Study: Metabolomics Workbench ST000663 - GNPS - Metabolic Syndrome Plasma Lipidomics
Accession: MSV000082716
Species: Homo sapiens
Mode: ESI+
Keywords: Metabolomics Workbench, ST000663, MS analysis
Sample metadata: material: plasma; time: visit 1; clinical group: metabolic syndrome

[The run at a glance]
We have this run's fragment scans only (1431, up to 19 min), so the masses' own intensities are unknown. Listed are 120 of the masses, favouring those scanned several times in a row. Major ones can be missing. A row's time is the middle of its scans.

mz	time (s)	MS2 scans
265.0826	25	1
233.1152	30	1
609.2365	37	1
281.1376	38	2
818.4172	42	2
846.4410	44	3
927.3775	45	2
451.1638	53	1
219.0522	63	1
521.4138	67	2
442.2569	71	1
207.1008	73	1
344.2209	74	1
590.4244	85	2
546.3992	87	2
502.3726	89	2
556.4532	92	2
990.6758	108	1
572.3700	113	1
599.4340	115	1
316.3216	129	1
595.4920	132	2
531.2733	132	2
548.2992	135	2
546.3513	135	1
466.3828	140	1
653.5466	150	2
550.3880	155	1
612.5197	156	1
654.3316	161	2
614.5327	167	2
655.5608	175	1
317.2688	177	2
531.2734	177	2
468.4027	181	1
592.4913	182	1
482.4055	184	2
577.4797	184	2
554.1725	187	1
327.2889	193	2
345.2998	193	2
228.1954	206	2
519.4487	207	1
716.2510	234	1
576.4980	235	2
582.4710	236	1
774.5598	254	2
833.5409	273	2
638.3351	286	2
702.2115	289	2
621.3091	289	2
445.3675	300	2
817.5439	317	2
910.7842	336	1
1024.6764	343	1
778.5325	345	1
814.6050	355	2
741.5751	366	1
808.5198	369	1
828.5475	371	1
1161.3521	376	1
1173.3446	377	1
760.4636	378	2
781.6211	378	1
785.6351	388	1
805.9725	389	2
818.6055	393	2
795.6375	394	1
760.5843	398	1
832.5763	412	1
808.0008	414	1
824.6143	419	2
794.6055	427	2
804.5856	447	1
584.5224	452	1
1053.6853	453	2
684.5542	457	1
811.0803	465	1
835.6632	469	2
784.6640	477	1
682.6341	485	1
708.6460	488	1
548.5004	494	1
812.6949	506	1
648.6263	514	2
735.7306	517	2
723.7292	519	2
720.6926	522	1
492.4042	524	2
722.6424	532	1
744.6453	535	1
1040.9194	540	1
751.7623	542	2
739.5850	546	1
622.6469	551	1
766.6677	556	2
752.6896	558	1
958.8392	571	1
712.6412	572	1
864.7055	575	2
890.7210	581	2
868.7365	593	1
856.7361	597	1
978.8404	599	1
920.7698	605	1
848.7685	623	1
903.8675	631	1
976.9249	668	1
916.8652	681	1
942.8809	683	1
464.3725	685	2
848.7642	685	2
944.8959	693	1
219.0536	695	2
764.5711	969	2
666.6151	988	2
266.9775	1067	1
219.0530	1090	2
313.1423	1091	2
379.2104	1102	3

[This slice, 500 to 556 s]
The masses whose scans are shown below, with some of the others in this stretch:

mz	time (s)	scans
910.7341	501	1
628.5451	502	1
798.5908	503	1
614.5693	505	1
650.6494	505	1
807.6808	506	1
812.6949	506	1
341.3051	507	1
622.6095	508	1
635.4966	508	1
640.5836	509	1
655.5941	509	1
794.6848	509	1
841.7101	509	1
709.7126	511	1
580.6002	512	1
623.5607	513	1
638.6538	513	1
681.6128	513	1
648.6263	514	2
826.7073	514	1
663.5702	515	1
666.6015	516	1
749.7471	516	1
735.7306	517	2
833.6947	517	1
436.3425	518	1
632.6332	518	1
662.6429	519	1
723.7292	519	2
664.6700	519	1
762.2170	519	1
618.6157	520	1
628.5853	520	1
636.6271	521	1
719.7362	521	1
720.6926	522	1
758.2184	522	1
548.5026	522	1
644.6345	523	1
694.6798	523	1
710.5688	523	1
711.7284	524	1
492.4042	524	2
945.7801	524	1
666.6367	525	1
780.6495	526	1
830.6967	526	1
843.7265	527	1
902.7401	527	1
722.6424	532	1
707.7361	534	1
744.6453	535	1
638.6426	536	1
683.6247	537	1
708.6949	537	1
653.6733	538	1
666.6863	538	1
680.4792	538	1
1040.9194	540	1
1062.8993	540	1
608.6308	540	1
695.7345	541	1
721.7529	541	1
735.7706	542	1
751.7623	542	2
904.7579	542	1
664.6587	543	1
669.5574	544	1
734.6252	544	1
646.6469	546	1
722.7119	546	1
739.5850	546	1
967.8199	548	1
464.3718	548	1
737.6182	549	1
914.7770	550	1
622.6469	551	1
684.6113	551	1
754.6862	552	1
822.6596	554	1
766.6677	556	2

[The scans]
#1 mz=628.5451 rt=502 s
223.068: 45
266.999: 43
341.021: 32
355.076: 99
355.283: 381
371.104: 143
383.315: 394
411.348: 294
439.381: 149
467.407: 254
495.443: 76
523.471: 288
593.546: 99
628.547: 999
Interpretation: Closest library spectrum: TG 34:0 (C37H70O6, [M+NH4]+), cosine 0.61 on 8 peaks; too weak to name it. Formula: undetermined.

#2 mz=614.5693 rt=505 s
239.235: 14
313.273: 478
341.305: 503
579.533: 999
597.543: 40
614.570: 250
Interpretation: DG 16:0_18:0, C37H72O5, [M+NH4]+; diacylglycerol by its class-specific fragments.
Annotated peaks: 614.570 precursor; 579.533 C37H71O4+; 341.305 C21H41O3+; 313.273 C19H37O3+

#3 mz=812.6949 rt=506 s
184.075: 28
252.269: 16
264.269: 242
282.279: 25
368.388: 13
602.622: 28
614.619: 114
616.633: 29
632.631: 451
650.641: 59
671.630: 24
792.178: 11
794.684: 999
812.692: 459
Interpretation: Ion C48H94NO8+, likely [M+H]+ of C48H93NO8; structure open. Estimated probability 1.00. Class: Sphingolipids.
Annotated peaks: 812.692 precursor; 794.684 C48H92NO7+; 264.269 C18H34N+

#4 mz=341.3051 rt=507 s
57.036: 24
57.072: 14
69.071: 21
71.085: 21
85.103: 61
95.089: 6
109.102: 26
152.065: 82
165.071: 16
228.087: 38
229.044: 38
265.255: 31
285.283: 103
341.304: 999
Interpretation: Composition C21H41O3+; not identified further. May be an in-source fragment.

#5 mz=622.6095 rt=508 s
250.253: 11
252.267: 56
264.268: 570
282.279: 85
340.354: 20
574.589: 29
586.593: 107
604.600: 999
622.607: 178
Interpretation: Lipid: Cer 18:1;O2/22:0 (C40H79NO3, [M+H]+).
Annotated peaks: 604.600 C40H78NO2+; 586.593 C40H76NO+; 282.279 C18H36NO+; 264.268 C18H34N+

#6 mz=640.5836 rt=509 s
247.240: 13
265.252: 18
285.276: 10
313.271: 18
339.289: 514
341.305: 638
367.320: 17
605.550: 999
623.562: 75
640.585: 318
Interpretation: Fragments are those of a diacylglycerol. Mass fits DG 18:0_18:1, C39H74O5, as [M+NH4]+. Chain lengths come from the fragments; sn-positions and double-bond positions are open.
Annotated peaks: 640.585 precursor; 623.562 C39H75O5+; 605.550 C39H73O4+; 341.305 C21H41O3+; 339.289 C21H39O3+

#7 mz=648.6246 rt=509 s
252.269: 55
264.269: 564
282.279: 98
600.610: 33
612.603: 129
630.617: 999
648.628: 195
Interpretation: Lipid: Cer 18:1;O2/24:1 (C42H81NO3, [M+H]+).
Annotated peaks: 648.628 precursor; 630.617 C42H80NO2+; 282.279 C18H36NO+; 264.269 C18H34N+; 252.269 C17H34N+

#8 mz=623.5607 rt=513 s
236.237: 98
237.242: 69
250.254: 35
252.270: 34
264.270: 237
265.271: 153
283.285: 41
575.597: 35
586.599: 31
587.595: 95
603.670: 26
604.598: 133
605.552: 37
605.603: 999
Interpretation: Comes out with scan 6, and the two masses fit one molecule, C39H74O5, as [M+NH4]+ there and [M+H]+ here. The ion is then C39H75O5+.

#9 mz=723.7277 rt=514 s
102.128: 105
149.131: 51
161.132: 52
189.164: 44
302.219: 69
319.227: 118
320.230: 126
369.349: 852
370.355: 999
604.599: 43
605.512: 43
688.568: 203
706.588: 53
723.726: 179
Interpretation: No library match. Formula candidates: C46H95N2O3+ 0.12. Low-mass fragments fit 102.128 C6H16N+.

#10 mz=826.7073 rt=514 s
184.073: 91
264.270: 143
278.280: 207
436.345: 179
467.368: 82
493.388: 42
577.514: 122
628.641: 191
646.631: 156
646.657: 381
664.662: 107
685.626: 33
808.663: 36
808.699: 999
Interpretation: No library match. Formula: undetermined. Mass differences fit H2O to 808.699, C6H10O5 to 664.662.

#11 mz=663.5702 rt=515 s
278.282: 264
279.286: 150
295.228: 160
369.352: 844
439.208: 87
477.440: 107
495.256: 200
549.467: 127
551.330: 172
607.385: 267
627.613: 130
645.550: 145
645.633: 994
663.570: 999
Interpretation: Composition C45H75O3+; not identified further. A better scan would help confirm this.

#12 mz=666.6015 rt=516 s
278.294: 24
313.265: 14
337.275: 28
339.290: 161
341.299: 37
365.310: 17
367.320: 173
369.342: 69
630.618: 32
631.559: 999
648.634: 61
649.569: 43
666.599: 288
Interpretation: Composition C41H80NO5+; not identified further. A better scan would help confirm this.

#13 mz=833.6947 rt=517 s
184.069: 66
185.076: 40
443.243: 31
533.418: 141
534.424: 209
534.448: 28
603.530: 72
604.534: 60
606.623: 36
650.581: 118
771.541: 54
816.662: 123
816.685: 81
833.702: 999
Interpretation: Tentative composition C50H93N2O7+. This ion alone may not settle the call. Estimated probability 0.63.
Annotated peaks: 833.702 precursor; 606.623 C40H80NO2+; 604.534 C38H70NO4+; 603.530 C34H71N2O6+; 443.243 C26H35O6+

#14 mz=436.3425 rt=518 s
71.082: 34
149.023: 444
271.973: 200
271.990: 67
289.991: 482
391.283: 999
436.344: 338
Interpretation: Tentative composition C26H46NO4+. A better scan would help confirm this.

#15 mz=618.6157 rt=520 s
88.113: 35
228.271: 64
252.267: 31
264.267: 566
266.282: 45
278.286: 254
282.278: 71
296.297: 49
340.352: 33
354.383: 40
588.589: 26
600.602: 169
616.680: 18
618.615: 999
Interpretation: Composition C41H80NO2+; not identified further. A better scan would help confirm this.

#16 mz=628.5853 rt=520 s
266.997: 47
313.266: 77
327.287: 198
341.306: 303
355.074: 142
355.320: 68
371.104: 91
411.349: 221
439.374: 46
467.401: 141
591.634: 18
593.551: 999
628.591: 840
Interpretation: diacylglycerol; DG 17:0_18:0; C38H74O5; [M+NH4]+.
Annotated peaks: 628.591 precursor; 593.551 C38H73O4+; 355.320 C22H43O3+; 341.306 C21H41O3+

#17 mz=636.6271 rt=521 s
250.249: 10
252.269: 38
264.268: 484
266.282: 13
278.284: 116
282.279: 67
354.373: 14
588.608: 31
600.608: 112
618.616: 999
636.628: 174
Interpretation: Fragments are those of a ceramide. Mass fits Cer 18:1;O2/23:0, C41H81NO3, as [M+H]+.
Annotated peaks: 636.628 precursor; 618.616 C41H80NO2+; 600.608 C41H78NO+; 282.279 C18H36NO+; 278.284 C19H36N+; 264.268 C18H34N+

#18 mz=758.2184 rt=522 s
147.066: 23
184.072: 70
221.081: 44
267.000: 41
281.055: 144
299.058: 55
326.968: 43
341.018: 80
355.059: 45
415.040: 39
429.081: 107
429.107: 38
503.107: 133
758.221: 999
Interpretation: Likely siloxane background ion. Estimated probability 0.95.

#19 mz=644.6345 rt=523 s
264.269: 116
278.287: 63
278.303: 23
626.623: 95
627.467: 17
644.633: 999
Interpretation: Composition C43H82NO2+; not identified further. Estimated probability 0.99. Class: Sphingolipids.
Annotated peaks: 644.633 precursor; 626.623 C43H80NO+; 264.269 C18H34N+

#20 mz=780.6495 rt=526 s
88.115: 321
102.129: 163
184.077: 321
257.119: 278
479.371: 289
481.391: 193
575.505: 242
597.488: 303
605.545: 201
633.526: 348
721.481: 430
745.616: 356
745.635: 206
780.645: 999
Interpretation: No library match. Formula: undetermined. Mass differences fit H2O + NH3 to 745.616. Low-mass fragments fit 102.129 C6H16N+.

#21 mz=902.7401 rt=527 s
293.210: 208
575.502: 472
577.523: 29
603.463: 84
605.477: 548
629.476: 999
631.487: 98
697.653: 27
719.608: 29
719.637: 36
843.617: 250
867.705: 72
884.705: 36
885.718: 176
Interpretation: Tentative composition C55H100NO8+.
Annotated peaks: 885.718 C55H97O8+; 867.705 C55H95O7+; 629.476 C39H65O6+; 605.477 C37H65O6+; 603.463 C37H63O6+; 575.502 C37H67O4+; 293.210 C18H29O3+

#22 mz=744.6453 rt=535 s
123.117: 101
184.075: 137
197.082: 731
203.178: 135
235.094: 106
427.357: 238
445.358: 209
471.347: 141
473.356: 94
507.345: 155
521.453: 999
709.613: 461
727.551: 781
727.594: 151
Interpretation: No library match. Formula: undetermined. Mass differences fit H2O + NH3 to 709.613. Low-mass fragments fit 123.117 C9H15+.

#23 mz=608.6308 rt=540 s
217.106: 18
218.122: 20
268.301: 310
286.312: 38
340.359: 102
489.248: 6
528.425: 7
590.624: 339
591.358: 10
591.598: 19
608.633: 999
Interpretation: Ion C40H82NO2+, likely [M+H]+ of C40H81NO2; structure open. Estimated probability 1.00. Class: Fatty Acyls.
Annotated peaks: 608.633 precursor; 590.624 C40H80NO+; 340.359 C22H46NO+; 286.312 C18H40NO+; 268.301 C18H38N+

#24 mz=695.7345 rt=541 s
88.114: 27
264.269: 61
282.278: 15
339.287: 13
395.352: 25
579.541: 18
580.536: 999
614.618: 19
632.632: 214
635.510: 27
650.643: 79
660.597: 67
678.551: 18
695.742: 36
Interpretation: Likely inorganic or metal-containing ion. Estimated probability 0.80.

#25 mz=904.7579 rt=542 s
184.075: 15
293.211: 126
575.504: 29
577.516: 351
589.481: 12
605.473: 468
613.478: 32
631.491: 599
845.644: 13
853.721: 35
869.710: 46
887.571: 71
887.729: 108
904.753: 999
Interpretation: [M+NH4]+ of C55H98O8. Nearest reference: TG 52:4;O2; the fit is partial. Only the total of carbons and double bonds is known. Belongs to triacylglycerol.
Annotated peaks: 904.753 precursor; 631.491 C39H67O6+; 293.211 C18H29O3+

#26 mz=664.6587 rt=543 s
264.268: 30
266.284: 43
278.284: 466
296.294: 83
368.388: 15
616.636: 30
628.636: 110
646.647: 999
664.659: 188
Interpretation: Composition C43H86NO3+; not identified further. Estimated probability 1.00. Class: Sphingolipids.
Annotated peaks: 664.659 precursor; 646.647 C43H84NO2+; 628.636 C43H82NO+; 296.294 C19H38NO+; 278.284 C19H36N+; 266.284 C18H36N+

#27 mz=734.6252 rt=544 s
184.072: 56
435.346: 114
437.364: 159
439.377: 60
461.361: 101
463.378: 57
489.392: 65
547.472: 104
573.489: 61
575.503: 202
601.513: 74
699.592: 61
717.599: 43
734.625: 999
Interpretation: Lipid: TG 42:3 (C45H80O6, [M+NH4]+).
Annotated peaks: 734.625 precursor; 699.592 C45H79O5+; 575.503 C37H67O4+; 573.489 C37H65O4+; 547.472 C35H63O4+; 489.392 C31H53O4+; 463.378 C29H51O4+; 461.361 C29H49O4+; 439.377 C27H51O4+; 437.364 C27H49O4+; 435.346 C27H47O4+

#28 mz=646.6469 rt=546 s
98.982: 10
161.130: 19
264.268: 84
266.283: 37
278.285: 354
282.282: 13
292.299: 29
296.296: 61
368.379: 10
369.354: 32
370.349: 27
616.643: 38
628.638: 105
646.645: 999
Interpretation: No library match. Formula candidates: C43H84NO2+ 0.97. Assuming C43H84NO2+: assigned product ions: 628.638 C43H82NO+, 616.643 C42H82NO+, 296.296 C19H38NO+, 292.299 C20H38N+, 278.285 C19H36N+, 264.268 C18H34N+. Mass differences fit H2O to 628.638.

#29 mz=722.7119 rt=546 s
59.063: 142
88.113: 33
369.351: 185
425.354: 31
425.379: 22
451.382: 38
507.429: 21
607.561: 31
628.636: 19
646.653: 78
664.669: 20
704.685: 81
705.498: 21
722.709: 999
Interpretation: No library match. Formula: undetermined. Low-mass fragments fit 88.113 C5H14N+.

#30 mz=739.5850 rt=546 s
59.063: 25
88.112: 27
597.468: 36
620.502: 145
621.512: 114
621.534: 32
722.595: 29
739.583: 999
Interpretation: Comes out with scan 27, and the two masses fit one molecule, C45H80O6, as [M+NH4]+ there and [M+Na]+ here. That would make the ion C45H80NaO6+.

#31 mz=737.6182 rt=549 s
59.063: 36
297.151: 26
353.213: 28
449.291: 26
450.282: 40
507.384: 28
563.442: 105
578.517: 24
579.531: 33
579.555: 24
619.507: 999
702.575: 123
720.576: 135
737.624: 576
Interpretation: Tentative composition C47H81N2O4+. This ion alone may not settle the call. Estimated probability 0.56.
Annotated peaks: 737.624 precursor; 619.507 C42H67O3+

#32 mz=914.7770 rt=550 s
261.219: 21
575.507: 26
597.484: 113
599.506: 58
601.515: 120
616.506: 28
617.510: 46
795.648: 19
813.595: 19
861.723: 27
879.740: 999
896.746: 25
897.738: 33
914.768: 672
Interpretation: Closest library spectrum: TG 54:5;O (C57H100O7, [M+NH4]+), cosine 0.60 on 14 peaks; too weak to name it. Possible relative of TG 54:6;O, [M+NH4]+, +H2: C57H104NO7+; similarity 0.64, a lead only. Formula: undetermined.

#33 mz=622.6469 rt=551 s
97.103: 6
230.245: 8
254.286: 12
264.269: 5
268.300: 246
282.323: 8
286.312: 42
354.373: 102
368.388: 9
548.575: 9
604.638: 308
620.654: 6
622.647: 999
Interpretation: Ion C41H84NO2+, likely [M+H]+ of C41H83NO2; structure open. Estimated probability 0.99. Class: Fatty Acyls.
Annotated peaks: 622.647 precursor; 604.638 C41H82NO+; 354.373 C23H48NO+; 286.312 C18H40NO+; 268.300 C18H38N+
Structure candidates for C41H83NO2 [M+H]+, most likely first: CCCCCCCCCCCCCCCCCCCCCCC(=O)NC(C)C(O)CCCCCCCCCCCCCCC (in silico), p=19%; not listed, p=81%

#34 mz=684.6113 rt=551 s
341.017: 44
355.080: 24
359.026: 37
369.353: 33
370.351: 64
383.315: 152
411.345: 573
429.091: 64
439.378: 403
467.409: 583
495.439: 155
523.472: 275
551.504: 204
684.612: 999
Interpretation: Lipid: TG 38:0 (C41H78O6, [M+NH4]+).
Annotated peaks: 684.612 precursor; 551.504 C35H67O4+; 523.472 C33H63O4+; 495.439 C31H59O4+; 467.409 C29H55O4+; 439.378 C27H51O4+; 411.345 C25H47O4+; 383.315 C23H43O4+; 369.353 C27H45+

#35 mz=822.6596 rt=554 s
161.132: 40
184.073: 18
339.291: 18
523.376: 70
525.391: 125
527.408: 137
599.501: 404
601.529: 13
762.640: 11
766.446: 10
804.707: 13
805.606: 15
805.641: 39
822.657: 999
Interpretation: Ion C52H88NO6+, likely [M+NH4]+ of C52H84O6; structure open. Estimated probability 0.87. Class: Glycerolipids.
Annotated peaks: 822.657 precursor; 805.641 C52H85O6+; 599.501 C39H67O4+; 527.408 C34H55O4+; 339.291 C21H39O3+; 161.132 C12H17+

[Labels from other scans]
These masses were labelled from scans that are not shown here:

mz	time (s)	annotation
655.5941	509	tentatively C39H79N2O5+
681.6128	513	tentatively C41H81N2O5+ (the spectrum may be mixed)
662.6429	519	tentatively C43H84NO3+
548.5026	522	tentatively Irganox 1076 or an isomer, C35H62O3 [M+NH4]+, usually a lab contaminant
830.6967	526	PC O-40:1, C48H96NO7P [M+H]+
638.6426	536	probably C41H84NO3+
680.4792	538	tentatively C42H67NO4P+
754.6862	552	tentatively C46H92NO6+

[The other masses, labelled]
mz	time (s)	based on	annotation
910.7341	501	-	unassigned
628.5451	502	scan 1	unassigned
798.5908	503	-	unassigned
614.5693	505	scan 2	DG 16:0_18:0, C37H72O5 [M+NH4]+
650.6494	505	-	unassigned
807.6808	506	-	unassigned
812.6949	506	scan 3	probably C48H93NO8 [M+H]+
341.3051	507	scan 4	probably C21H41O3+
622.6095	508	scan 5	Cer 18:1;O2/22:0, C40H79NO3 [M+H]+
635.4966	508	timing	probably [M+K]+ of the molecule that gives 614.5693 (DG 16:0_18:0)
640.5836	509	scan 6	DG 18:0_18:1, C39H74O5 [M+NH4]+
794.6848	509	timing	probably [M+H-H2O]+ of the molecule that gives 812.6949 (C48H93NO8)
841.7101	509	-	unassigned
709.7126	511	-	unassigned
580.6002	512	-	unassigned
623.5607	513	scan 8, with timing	probably [M+H]+ of the molecule that gives 640.5836 (DG 18:0_18:1)
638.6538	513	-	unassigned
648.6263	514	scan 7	Cer 18:1;O2/24:1, C42H81NO3 [M+H]+
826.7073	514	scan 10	unassigned
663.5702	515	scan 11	probably C45H75O3+
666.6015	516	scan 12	probably C41H80NO5+
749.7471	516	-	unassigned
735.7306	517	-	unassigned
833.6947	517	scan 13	tentatively C50H93N2O7+
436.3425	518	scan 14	tentatively C26H46NO4+
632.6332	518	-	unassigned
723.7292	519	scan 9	unassigned
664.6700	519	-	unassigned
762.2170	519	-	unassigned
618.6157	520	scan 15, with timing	probably [M+H-H2O]+ of the molecule that gives 636.6271 (Cer 18:1;O2/23:0)
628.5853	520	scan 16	DG 17:0_18:0, C38H74O5 [M+NH4]+
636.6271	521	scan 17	Cer 18:1;O2/23:0, C41H81NO3 [M+H]+
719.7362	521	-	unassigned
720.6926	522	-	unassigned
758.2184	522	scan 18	probably a siloxane background ion
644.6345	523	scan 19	C43H82NO2+
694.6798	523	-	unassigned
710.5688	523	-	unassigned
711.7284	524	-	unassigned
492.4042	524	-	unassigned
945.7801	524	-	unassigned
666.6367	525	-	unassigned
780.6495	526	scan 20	unassigned
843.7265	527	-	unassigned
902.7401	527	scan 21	tentatively C55H100NO8+
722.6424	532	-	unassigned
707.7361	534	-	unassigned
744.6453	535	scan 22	unassigned
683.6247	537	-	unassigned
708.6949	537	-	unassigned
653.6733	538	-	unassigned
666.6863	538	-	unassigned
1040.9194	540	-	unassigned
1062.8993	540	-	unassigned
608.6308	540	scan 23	probably C40H81NO2 [M+H]+
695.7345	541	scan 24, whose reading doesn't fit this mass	unassigned
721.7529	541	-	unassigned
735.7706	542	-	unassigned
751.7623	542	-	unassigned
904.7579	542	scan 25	tentatively TG 52:4;O2 or an isomer, C55H98O8 [M+NH4]+
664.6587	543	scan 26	C43H86NO3+
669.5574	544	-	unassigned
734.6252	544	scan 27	TG 42:3, C45H80O6 [M+NH4]+
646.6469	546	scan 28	unassigned
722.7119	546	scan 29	unassigned
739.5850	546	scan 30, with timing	probably [M+Na]+ of the molecule that gives 734.6252 (TG 42:3)
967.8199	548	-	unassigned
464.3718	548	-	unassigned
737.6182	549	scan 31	tentatively C47H81N2O4+
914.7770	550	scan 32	unassigned
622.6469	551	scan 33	probably C41H83NO2 [M+H]+
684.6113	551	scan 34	TG 38:0, C41H78O6 [M+NH4]+
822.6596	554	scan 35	probably C52H84O6 [M+NH4]+
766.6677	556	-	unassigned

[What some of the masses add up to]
- At 505 s, 2 masses probably come from one molecule, DG 16:0_18:0 (C37H72O5): 614.5693 [M+NH4]+ and 635.4966 [M+K]+.
- At 506 s, 2 masses probably come from one molecule, C48H93NO8: 812.6949 [M+H]+ and 794.6848 [M+H-H2O]+.
- At 509 s, 2 masses probably come from one molecule, DG 18:0_18:1 (C39H74O5): 640.5836 [M+NH4]+ and 623.5607 [M+H]+.
- At 521 s, 2 masses probably come from one molecule, Cer 18:1;O2/23:0 (C41H81NO3): 636.6271 [M+H]+ and 618.6157 [M+H-H2O]+.
- At 544 s, 2 masses probably come from one molecule, TG 42:3 (C45H80O6): 734.6252 [M+NH4]+ and 739.5850 [M+Na]+.